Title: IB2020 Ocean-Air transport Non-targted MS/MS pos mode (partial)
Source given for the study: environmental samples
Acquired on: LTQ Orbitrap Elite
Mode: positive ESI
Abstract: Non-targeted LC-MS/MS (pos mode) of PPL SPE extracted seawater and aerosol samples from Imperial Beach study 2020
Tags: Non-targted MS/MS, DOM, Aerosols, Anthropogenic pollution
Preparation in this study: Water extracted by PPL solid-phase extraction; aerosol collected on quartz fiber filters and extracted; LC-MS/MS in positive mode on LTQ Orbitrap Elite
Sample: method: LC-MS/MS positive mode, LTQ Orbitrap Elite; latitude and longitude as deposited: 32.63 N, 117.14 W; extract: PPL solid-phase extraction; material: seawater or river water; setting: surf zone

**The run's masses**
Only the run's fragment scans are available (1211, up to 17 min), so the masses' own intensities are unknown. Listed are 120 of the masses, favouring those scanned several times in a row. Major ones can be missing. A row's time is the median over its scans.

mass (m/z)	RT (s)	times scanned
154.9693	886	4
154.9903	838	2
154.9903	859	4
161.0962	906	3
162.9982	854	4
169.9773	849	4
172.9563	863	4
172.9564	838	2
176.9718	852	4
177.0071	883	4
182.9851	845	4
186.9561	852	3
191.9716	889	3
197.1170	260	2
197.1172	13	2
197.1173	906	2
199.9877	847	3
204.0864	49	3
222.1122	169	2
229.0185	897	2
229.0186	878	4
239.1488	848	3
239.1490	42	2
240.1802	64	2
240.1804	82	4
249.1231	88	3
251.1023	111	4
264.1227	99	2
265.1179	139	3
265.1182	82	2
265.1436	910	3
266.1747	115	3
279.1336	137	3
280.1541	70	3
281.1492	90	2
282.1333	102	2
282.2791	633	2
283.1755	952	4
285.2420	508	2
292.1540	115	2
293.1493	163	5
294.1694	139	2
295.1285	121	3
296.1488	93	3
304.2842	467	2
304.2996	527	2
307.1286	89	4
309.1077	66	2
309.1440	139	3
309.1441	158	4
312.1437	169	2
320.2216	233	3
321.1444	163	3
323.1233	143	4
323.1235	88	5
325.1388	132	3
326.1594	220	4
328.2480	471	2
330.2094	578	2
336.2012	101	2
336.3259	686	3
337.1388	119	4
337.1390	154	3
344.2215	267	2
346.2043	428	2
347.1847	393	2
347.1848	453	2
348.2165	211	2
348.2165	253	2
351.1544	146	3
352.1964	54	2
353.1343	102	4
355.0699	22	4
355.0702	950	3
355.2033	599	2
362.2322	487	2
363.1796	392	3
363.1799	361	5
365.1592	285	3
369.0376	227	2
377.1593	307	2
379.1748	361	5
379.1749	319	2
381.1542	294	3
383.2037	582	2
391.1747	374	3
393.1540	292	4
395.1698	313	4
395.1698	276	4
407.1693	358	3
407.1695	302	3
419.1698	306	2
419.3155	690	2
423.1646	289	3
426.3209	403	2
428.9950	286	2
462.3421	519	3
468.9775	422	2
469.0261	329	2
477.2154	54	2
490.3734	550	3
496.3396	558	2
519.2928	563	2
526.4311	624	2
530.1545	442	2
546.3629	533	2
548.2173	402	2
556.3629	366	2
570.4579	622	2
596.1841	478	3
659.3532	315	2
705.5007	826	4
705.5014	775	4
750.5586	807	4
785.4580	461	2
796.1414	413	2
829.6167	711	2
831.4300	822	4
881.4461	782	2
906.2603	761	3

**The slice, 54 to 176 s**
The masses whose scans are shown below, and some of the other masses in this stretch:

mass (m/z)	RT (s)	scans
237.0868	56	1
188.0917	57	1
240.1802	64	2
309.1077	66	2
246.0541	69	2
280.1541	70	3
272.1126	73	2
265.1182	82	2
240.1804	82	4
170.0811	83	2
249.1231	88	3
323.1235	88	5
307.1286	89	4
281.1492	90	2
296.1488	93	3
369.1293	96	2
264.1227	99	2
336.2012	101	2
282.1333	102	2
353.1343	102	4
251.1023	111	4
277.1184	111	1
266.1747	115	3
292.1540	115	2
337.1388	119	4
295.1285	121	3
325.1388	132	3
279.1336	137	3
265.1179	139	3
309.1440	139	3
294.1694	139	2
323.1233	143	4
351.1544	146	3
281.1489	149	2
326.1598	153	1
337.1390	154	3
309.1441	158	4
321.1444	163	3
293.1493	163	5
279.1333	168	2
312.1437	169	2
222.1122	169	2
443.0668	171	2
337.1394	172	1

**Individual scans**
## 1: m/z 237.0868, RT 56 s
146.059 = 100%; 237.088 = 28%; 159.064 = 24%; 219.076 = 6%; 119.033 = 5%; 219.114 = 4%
The ion is C11H13N2O4+. Estimated probability 0.99.
Candidates for C11H12N2O4 [M+H]+, with the chance of each:
3-(3-hydroxy-2-oxo-2,3-dihydro-1H-indol-3-yl)-alanine, NC(CC1(O)C(=O)Nc2ccccc21)C(=O)O (34%)
O=C(O)C(Cc1c[nH]c2ccc(O)cc12)NO (6%)
Formylkynurenine, NC(CC(=O)c1ccccc1NC=O)C(=O)O (4%)
other (56%)
Peak assignments:
119.033 = C4H7O4+
146.059 = C9H8NO+ (loss of C2H5NO3)
159.064 = C7H11O4+ (loss of C4H2N2)
219.076 = C11H11N2O3+ (loss of H2O)
237.088 = precursor

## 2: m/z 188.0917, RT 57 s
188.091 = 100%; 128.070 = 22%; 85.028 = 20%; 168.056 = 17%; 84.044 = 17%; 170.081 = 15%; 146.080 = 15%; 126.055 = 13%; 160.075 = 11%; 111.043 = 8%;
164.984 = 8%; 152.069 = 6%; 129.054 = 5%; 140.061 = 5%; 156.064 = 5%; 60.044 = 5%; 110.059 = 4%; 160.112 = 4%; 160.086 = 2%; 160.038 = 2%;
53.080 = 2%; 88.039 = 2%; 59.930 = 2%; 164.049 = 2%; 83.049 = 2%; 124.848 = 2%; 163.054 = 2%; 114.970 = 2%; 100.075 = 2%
The ion is C8H14NO4+. Estimated probability 1.00.
Peak assignments:
60.044 = C2H6NO+
83.049 = C5H7O+
84.044 = C4H6NO+
85.028 = C4H5O2+
88.039 = C3H6NO2+
100.075 = C5H10NO+ (loss of C3H4O3)
110.059 = C6H8NO+ (loss of C2H6O3)
111.043 = C6H7O2+ (loss of C2H7NO2)
126.055 = C6H8NO2+ (loss of C2H6O2)
128.070 = C6H10NO2+ (loss of C2H4O2)
129.054 = C6H9O3+ (loss of C2H5NO)
146.080 = C6H12NO3+ (loss of C2H2O)
152.069 = C8H10NO2+ (loss of 2 H2O)
156.064 = C7H10NO3+ (loss of CH4O)
170.081 = C8H12NO3+ (loss of H2O)
188.091 = precursor

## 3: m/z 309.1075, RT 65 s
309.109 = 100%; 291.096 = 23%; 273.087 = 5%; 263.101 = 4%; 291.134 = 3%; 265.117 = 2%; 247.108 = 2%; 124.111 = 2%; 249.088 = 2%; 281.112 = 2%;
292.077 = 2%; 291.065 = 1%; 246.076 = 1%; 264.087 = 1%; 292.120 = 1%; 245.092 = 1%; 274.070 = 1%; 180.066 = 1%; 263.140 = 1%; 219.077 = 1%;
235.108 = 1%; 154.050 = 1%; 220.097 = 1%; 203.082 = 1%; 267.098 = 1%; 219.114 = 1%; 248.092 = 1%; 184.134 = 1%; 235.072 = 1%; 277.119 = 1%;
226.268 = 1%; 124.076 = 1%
Neutral losses: H2O to 291.096, 2 H2O to 273.087, CO2 to 265.117, CH2O2 to 263.101. Candidate ion formulas, none certain: C14H17N2O6+, score 0.98. Top candidate: [M+H]+ of C14H16N2O6. Assuming C14H17N2O6+: fragments: 291.096 C14H15N2O5+, 281.112 C13H17N2O5+, 273.087 C14H13N2O4+, 265.117 C13H17N2O4+, 263.101 C13H15N2O4+, 246.076 C13H12NO4+, 124.111 C8H14N+. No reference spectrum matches.

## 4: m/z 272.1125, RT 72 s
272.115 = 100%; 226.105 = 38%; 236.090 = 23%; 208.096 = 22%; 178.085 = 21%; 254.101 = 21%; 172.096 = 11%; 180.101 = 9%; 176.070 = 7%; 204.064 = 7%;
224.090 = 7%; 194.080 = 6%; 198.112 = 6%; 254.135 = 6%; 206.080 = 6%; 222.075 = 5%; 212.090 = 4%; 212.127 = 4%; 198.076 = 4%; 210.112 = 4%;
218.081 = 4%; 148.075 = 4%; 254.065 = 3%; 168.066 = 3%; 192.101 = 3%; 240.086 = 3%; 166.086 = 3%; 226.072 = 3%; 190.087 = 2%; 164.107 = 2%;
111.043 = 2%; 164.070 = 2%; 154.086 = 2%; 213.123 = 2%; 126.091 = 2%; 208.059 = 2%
Neutral losses: H2O to 254.101, 2 H2O to 236.090, CH2O2 to 226.105, CH2O2 + H2O to 208.096. By mass alone: 172.096 C8H14NO3+, 164.107 C10H14NO+, 126.091 C7H12NO+, 111.043 C6H7O2+. No confident formula. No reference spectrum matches.

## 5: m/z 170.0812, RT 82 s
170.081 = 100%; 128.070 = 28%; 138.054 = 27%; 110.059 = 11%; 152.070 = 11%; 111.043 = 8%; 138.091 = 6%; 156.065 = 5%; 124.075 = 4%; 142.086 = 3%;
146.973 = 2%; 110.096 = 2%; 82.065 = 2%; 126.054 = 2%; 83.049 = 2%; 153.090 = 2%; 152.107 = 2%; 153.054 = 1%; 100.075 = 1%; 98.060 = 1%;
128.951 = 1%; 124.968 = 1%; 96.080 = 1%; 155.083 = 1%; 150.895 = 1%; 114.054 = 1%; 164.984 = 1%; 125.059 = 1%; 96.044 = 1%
The ion is C8H12NO3+. Estimated probability 1.00.
Peak assignments:
82.065 = C5H8N+ (loss of C3H4O3)
83.049 = C5H7O+ (loss of C3H5NO2)
98.060 = C5H8NO+ (loss of C3H4O2)
100.075 = C5H10NO+ (loss of C3H2O2)
110.059 = C6H8NO+ (loss of C2H4O2)
111.043 = C6H7O2+ (loss of C2H5NO)
124.075 = C7H10NO+ (loss of CH2O2)
126.054 = C6H8NO2+ (loss of C2H4O)
128.070 = C6H10NO2+ (loss of C2H2O)
138.054 = C7H8NO2+ (loss of CH4O)
142.086 = C7H12NO2+ (loss of CO)
152.070 = C8H10NO2+ (loss of H2O)
153.054 = C8H9O3+ (loss of NH3)
156.065 = C7H10NO3+ (loss of CH2)
170.081 = precursor

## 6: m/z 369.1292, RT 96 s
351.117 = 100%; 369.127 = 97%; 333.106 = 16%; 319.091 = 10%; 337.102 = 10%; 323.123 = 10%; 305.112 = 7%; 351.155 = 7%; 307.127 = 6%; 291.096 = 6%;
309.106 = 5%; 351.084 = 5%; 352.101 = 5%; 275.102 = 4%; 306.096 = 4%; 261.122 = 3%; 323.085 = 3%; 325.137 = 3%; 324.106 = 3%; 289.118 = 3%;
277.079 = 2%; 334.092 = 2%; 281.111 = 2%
Likely formula C16H20N2O8 ([M+H]+, ion C16H21N2O8+). Estimated probability 0.85.
Peak assignments:
275.102 = C14H15N2O4+ (loss of C2H6O4)
291.096 = C14H15N2O5+ (loss of C2H6O3)
305.112 = C15H17N2O5+ (loss of CH2O2 + H2O)
307.127 = C15H19N2O5+ (loss of CH2O3)
309.106 = C14H17N2O6+ (loss of C2H4O2)
319.091 = C15H15N2O6+
323.123 = C15H19N2O6+ (loss of CH2O2)
333.106 = C16H17N2O6+ (loss of 2 H2O)
337.102 = C15H17N2O7+ (loss of CH4O)
351.117 = C16H19N2O7+ (loss of H2O)
352.101 = C16H18NO8+ (loss of NH3)
369.127 = precursor

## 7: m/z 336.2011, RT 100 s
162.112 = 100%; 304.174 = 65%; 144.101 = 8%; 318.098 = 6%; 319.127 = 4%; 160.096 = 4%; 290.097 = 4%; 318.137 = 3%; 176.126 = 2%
Neutral losses: CH4O to 304.174. Candidate ion formulas, none certain: C15H30NO7+, score 0.73. Assuming C15H30NO7+: assigned ions: 304.174 C14H26NO6+, 162.112 C7H16NO3+, 160.096 C7H14NO3+. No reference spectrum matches.

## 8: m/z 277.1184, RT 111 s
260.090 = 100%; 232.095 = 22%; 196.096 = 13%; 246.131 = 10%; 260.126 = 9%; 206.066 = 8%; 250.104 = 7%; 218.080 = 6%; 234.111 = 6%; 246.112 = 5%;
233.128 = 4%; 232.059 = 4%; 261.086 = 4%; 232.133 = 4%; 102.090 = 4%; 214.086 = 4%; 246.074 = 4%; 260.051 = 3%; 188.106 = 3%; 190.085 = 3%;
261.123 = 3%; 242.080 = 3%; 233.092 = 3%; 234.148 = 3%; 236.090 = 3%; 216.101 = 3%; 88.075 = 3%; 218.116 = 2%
Tentative composition C14H17N2O4+. Estimated probability 0.65.
Peak assignments:
196.096 = C10H14NO3+ (loss of C4H3NO)
218.080 = C12H12NO3+ (loss of C2H5NO)
232.059 = C12H10NO4+ (loss of C2H7N)
232.095 = C13H14NO3+ (loss of CH3NO)
233.128 = C13H17N2O2+ (loss of CO2)
234.111 = C13H16NO3+ (loss of HNCO)
260.090 = C14H14NO4+ (loss of NH3)
261.086 = C13H13N2O4+ (loss of CH4)

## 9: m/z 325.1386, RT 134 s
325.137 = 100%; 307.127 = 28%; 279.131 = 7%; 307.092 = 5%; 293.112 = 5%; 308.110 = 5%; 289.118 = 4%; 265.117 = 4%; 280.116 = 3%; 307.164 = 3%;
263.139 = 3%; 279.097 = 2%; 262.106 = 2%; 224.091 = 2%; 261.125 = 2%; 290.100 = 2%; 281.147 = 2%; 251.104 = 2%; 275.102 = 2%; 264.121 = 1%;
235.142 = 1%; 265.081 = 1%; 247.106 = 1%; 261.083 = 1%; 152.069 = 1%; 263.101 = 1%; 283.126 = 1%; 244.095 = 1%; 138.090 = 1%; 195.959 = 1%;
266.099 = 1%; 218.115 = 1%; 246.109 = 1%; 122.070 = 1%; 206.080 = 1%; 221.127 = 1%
Likely formula C15H20N2O6 ([M+H]+, ion C15H21N2O6+). Estimated probability 0.80.
Peak assignments:
152.069 = C8H10NO2+
224.091 = C11H14NO4+
235.142 = C13H19N2O2+ (loss of C2H2O4)
247.106 = C13H15N2O3+ (loss of C2H6O3)
262.106 = C14H16NO4+ (loss of CH5NO2)
264.121 = C14H18NO4+ (loss of CH3NO2)
265.081 = C12H13N2O5+ (loss of C3H8O)
265.117 = C13H17N2O4+ (loss of C2H4O2)
275.102 = C14H15N2O4+
279.097 = C13H15N2O5+ (loss of C2H6O)
280.116 = C14H18NO5+ (loss of CH3NO)
281.147 = C14H21N2O4+ (loss of CO2)
289.118 = C15H17N2O4+ (loss of 2 H2O)
290.100 = C15H16NO5+ (loss of H2O + NH3)
293.112 = C14H17N2O5+ (loss of CH4O)
307.127 = C15H19N2O5+ (loss of H2O)
325.137 = precursor

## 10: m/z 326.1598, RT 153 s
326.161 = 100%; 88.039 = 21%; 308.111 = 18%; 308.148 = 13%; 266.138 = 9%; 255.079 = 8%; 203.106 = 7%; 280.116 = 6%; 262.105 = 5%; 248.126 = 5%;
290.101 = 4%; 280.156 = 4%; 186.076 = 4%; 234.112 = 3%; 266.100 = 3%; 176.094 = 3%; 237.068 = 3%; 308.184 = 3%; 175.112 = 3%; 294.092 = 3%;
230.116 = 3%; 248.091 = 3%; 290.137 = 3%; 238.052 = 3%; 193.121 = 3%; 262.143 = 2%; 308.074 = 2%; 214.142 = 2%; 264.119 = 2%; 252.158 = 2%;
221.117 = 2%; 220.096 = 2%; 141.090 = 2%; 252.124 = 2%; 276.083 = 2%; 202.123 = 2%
Neutral losses: H2O to 308.148, 2 H2O to 290.137, C2H4O2 to 266.138, CH2O2 + H2O to 262.143. By mass alone: 141.090 C8H13O2+, 88.039 C3H6NO2+. No confident formula. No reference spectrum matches.

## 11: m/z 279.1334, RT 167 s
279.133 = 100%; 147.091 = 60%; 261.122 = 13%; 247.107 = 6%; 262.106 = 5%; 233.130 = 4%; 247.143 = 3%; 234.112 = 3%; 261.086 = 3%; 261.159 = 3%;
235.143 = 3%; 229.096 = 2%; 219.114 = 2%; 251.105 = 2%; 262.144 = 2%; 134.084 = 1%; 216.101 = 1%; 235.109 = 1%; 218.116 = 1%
Likely formula C14H18N2O4 ([M+H]+, ion C14H19N2O4+). Estimated probability 0.77.
Peak assignments:
147.091 = C9H11N2+
234.112 = C13H16NO3+ (loss of CH3NO)
235.143 = C13H19N2O2+ (loss of CO2)
247.107 = C13H15N2O3+ (loss of CH4O)
261.122 = C14H17N2O3+ (loss of H2O)
262.106 = C14H16NO4+ (loss of NH3)
279.133 = precursor

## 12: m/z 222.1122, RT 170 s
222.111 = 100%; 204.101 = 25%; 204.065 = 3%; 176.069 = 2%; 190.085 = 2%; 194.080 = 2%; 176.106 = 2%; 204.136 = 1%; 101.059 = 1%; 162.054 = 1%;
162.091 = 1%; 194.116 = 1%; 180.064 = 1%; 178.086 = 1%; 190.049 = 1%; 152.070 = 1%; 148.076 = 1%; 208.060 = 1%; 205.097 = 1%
Likely formula C12H15NO3 ([M+H]+, ion C12H16NO3+). Estimated probability 0.90.
Peak assignments:
101.059 = C5H9O2+
162.054 = C9H8NO2+ (loss of C3H8O)
162.091 = C10H12NO+ (loss of C2H4O2)
176.069 = C10H10NO2+ (loss of C2H6O)
176.106 = C11H14NO+ (loss of CH2O2)
190.085 = C11H12NO2+ (loss of CH4O)
194.080 = C10H12NO3+ (loss of C2H4)
204.101 = C12H14NO2+ (loss of H2O)
222.111 = precursor

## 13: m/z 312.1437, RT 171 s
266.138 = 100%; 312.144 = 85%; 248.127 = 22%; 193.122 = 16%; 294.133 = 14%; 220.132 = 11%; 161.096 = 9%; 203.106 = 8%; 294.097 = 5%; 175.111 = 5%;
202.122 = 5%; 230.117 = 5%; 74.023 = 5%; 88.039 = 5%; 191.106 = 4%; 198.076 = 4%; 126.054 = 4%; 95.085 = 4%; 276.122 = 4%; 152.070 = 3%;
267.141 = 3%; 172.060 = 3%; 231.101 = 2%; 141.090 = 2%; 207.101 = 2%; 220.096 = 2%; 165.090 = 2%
3-Pyrrolidineacetic acid, 2-carboxy-4-[(1Z,3E,5R)-5-carboxy-1-methyl-1,3-hexadien-1-yl]-, (2S,3S,4S)-, C15H21NO6, [M+H]+, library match (level 2). SMILES CC(=CC=CC(C)C(=O)O)C1CNC(C(=O)O)C1CC(=O)O. Compound class: Carboxylic acids and derivatives.
Peak assignments:
74.023 = C2H4NO2+
88.039 = C3H6NO2+
95.085 = C7H11+
126.054 = C6H8NO2+
141.090 = C8H13O2+
152.070 = C8H10NO2+
161.096 = C11H13O+
172.060 = C7H10NO4+
175.111 = C12H15O+
191.106 = C12H15O2+
193.122 = C12H17O2+
198.076 = C9H12NO4+
202.122 = C13H16NO+
203.106 = C13H15O2+
220.132 = C13H18NO2+ (loss of C2H4O4)
230.117 = C14H16NO2+
248.127 = C14H18NO3+ (loss of CH2O2 + H2O)
266.138 = C14H20NO4+ (loss of CH2O2)
312.144 = precursor

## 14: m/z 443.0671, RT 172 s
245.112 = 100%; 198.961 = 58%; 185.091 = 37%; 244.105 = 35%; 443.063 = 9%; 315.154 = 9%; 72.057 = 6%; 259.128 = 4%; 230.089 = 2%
Candidate ion formulas, none certain: C18H20ClN2O7S+, score 0.17. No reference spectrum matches.

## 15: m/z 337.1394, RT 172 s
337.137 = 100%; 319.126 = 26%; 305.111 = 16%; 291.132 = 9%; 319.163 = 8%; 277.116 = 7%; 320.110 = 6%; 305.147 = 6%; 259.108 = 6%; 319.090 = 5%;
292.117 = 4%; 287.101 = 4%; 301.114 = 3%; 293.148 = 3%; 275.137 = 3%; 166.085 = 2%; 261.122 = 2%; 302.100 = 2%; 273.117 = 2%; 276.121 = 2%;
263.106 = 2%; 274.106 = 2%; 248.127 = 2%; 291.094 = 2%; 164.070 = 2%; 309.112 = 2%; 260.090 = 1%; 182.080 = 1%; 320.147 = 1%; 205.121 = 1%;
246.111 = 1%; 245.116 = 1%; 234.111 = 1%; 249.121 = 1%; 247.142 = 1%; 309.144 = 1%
Tentative composition C16H21N2O6+. Estimated probability 0.81.
Peak assignments:
164.070 = C9H10NO2+
166.085 = C9H12NO2+
182.080 = C9H12NO3+
205.121 = C13H17O2+
234.111 = C13H16NO3+
245.116 = C15H17O3+ (loss of CH4N2O3)
246.111 = C14H16NO3+ (loss of C2H5NO3)
247.142 = C14H19N2O2+ (loss of C2H2O4)
248.127 = C14H18NO3+ (loss of C2H3NO3)
260.090 = C14H14NO4+ (loss of C2H7NO2)
261.122 = C14H17N2O3+ (loss of C2H4O3)
274.106 = C15H16NO4+ (loss of CH5NO2)
276.121 = C15H18NO4+ (loss of CH3NO2)
287.101 = C15H15N2O4+
292.117 = C15H18NO5+ (loss of CH3NO)
293.148 = C15H21N2O4+ (loss of CO2)
305.111 = C15H17N2O5+ (loss of CH4O)
309.144 = C15H21N2O5+ (loss of CO)
319.126 = C16H19N2O5+ (loss of H2O)
320.110 = C16H18NO6+ (loss of NH3)
337.137 = precursor

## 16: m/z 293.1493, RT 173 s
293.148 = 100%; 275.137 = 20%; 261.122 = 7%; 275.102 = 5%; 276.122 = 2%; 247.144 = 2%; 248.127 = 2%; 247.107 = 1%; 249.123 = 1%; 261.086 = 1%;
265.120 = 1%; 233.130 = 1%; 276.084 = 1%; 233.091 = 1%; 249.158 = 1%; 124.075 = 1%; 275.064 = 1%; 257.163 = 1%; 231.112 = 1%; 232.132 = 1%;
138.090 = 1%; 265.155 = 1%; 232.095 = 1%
The ion is C15H21N2O4+. Estimated probability 0.99.
Peak assignments:
233.091 = C12H13N2O3+ (loss of C3H8O)
247.107 = C13H15N2O3+ (loss of C2H6O)
248.127 = C14H18NO3+ (loss of CH3NO)
249.123 = C13H17N2O3+ (loss of C2H4O)
249.158 = C14H21N2O2+ (loss of CO2)
261.122 = C14H17N2O3+ (loss of CH4O)
275.137 = C15H19N2O3+ (loss of H2O)
276.122 = C15H18NO4+ (loss of NH3)
293.148 = precursor

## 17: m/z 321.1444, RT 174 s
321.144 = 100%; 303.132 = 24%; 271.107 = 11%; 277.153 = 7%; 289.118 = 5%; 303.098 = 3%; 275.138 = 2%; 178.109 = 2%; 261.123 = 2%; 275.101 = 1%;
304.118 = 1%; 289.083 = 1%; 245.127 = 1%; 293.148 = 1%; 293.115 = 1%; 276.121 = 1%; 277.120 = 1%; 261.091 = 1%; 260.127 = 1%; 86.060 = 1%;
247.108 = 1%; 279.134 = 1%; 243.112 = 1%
Likely formula C16H20N2O5 ([M+H]+, ion C16H21N2O5+). Estimated probability 0.91.
Peak assignments:
271.107 = C15H15N2O3+
275.101 = C14H15N2O4+ (loss of C2H6O)
275.138 = C15H19N2O3+ (loss of CH2O2)
277.153 = C15H21N2O3+ (loss of CO2)
289.118 = C15H17N2O4+ (loss of CH4O)
303.132 = C16H19N2O4+ (loss of H2O)
321.144 = precursor

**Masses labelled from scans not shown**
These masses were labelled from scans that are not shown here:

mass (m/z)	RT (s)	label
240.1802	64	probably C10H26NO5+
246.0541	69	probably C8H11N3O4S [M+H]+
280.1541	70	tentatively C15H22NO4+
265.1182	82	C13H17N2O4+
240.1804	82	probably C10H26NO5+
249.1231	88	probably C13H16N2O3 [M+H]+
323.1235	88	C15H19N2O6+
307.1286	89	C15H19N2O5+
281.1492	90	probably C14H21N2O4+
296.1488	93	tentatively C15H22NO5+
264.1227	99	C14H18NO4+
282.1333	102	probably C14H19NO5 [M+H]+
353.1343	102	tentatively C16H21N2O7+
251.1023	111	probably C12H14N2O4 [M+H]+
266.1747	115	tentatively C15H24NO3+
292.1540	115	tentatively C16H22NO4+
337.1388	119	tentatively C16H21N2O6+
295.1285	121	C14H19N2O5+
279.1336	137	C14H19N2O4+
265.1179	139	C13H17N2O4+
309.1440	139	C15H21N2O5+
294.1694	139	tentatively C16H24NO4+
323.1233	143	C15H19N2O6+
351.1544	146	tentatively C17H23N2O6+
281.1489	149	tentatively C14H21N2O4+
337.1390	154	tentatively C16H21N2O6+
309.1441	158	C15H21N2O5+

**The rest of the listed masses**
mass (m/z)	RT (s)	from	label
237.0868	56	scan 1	C11H13N2O4+
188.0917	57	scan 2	C8H14NO4+
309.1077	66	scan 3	unknown
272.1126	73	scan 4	unknown
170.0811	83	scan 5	C8H12NO3+
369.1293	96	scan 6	probably C16H20N2O8 [M+H]+
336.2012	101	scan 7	unknown
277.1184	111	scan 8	tentatively C14H17N2O4+
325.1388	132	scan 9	probably C15H20N2O6 [M+H]+
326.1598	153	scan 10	unknown
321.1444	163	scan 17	probably C16H20N2O5 [M+H]+
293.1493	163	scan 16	C15H21N2O4+
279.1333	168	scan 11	probably C14H18N2O4 [M+H]+
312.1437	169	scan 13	putatively 3-Pyrrolidineacetic acid, 2-carboxy-4-[(1Z,3E,5R)-5-carboxy-1-methyl-1,3-hexadien-1-yl]-, (2S,3S,4S)-, C15H21NO6 [M+H]+
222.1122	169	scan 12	probably C12H15NO3 [M+H]+
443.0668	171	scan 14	unknown
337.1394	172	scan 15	tentatively C16H21N2O6+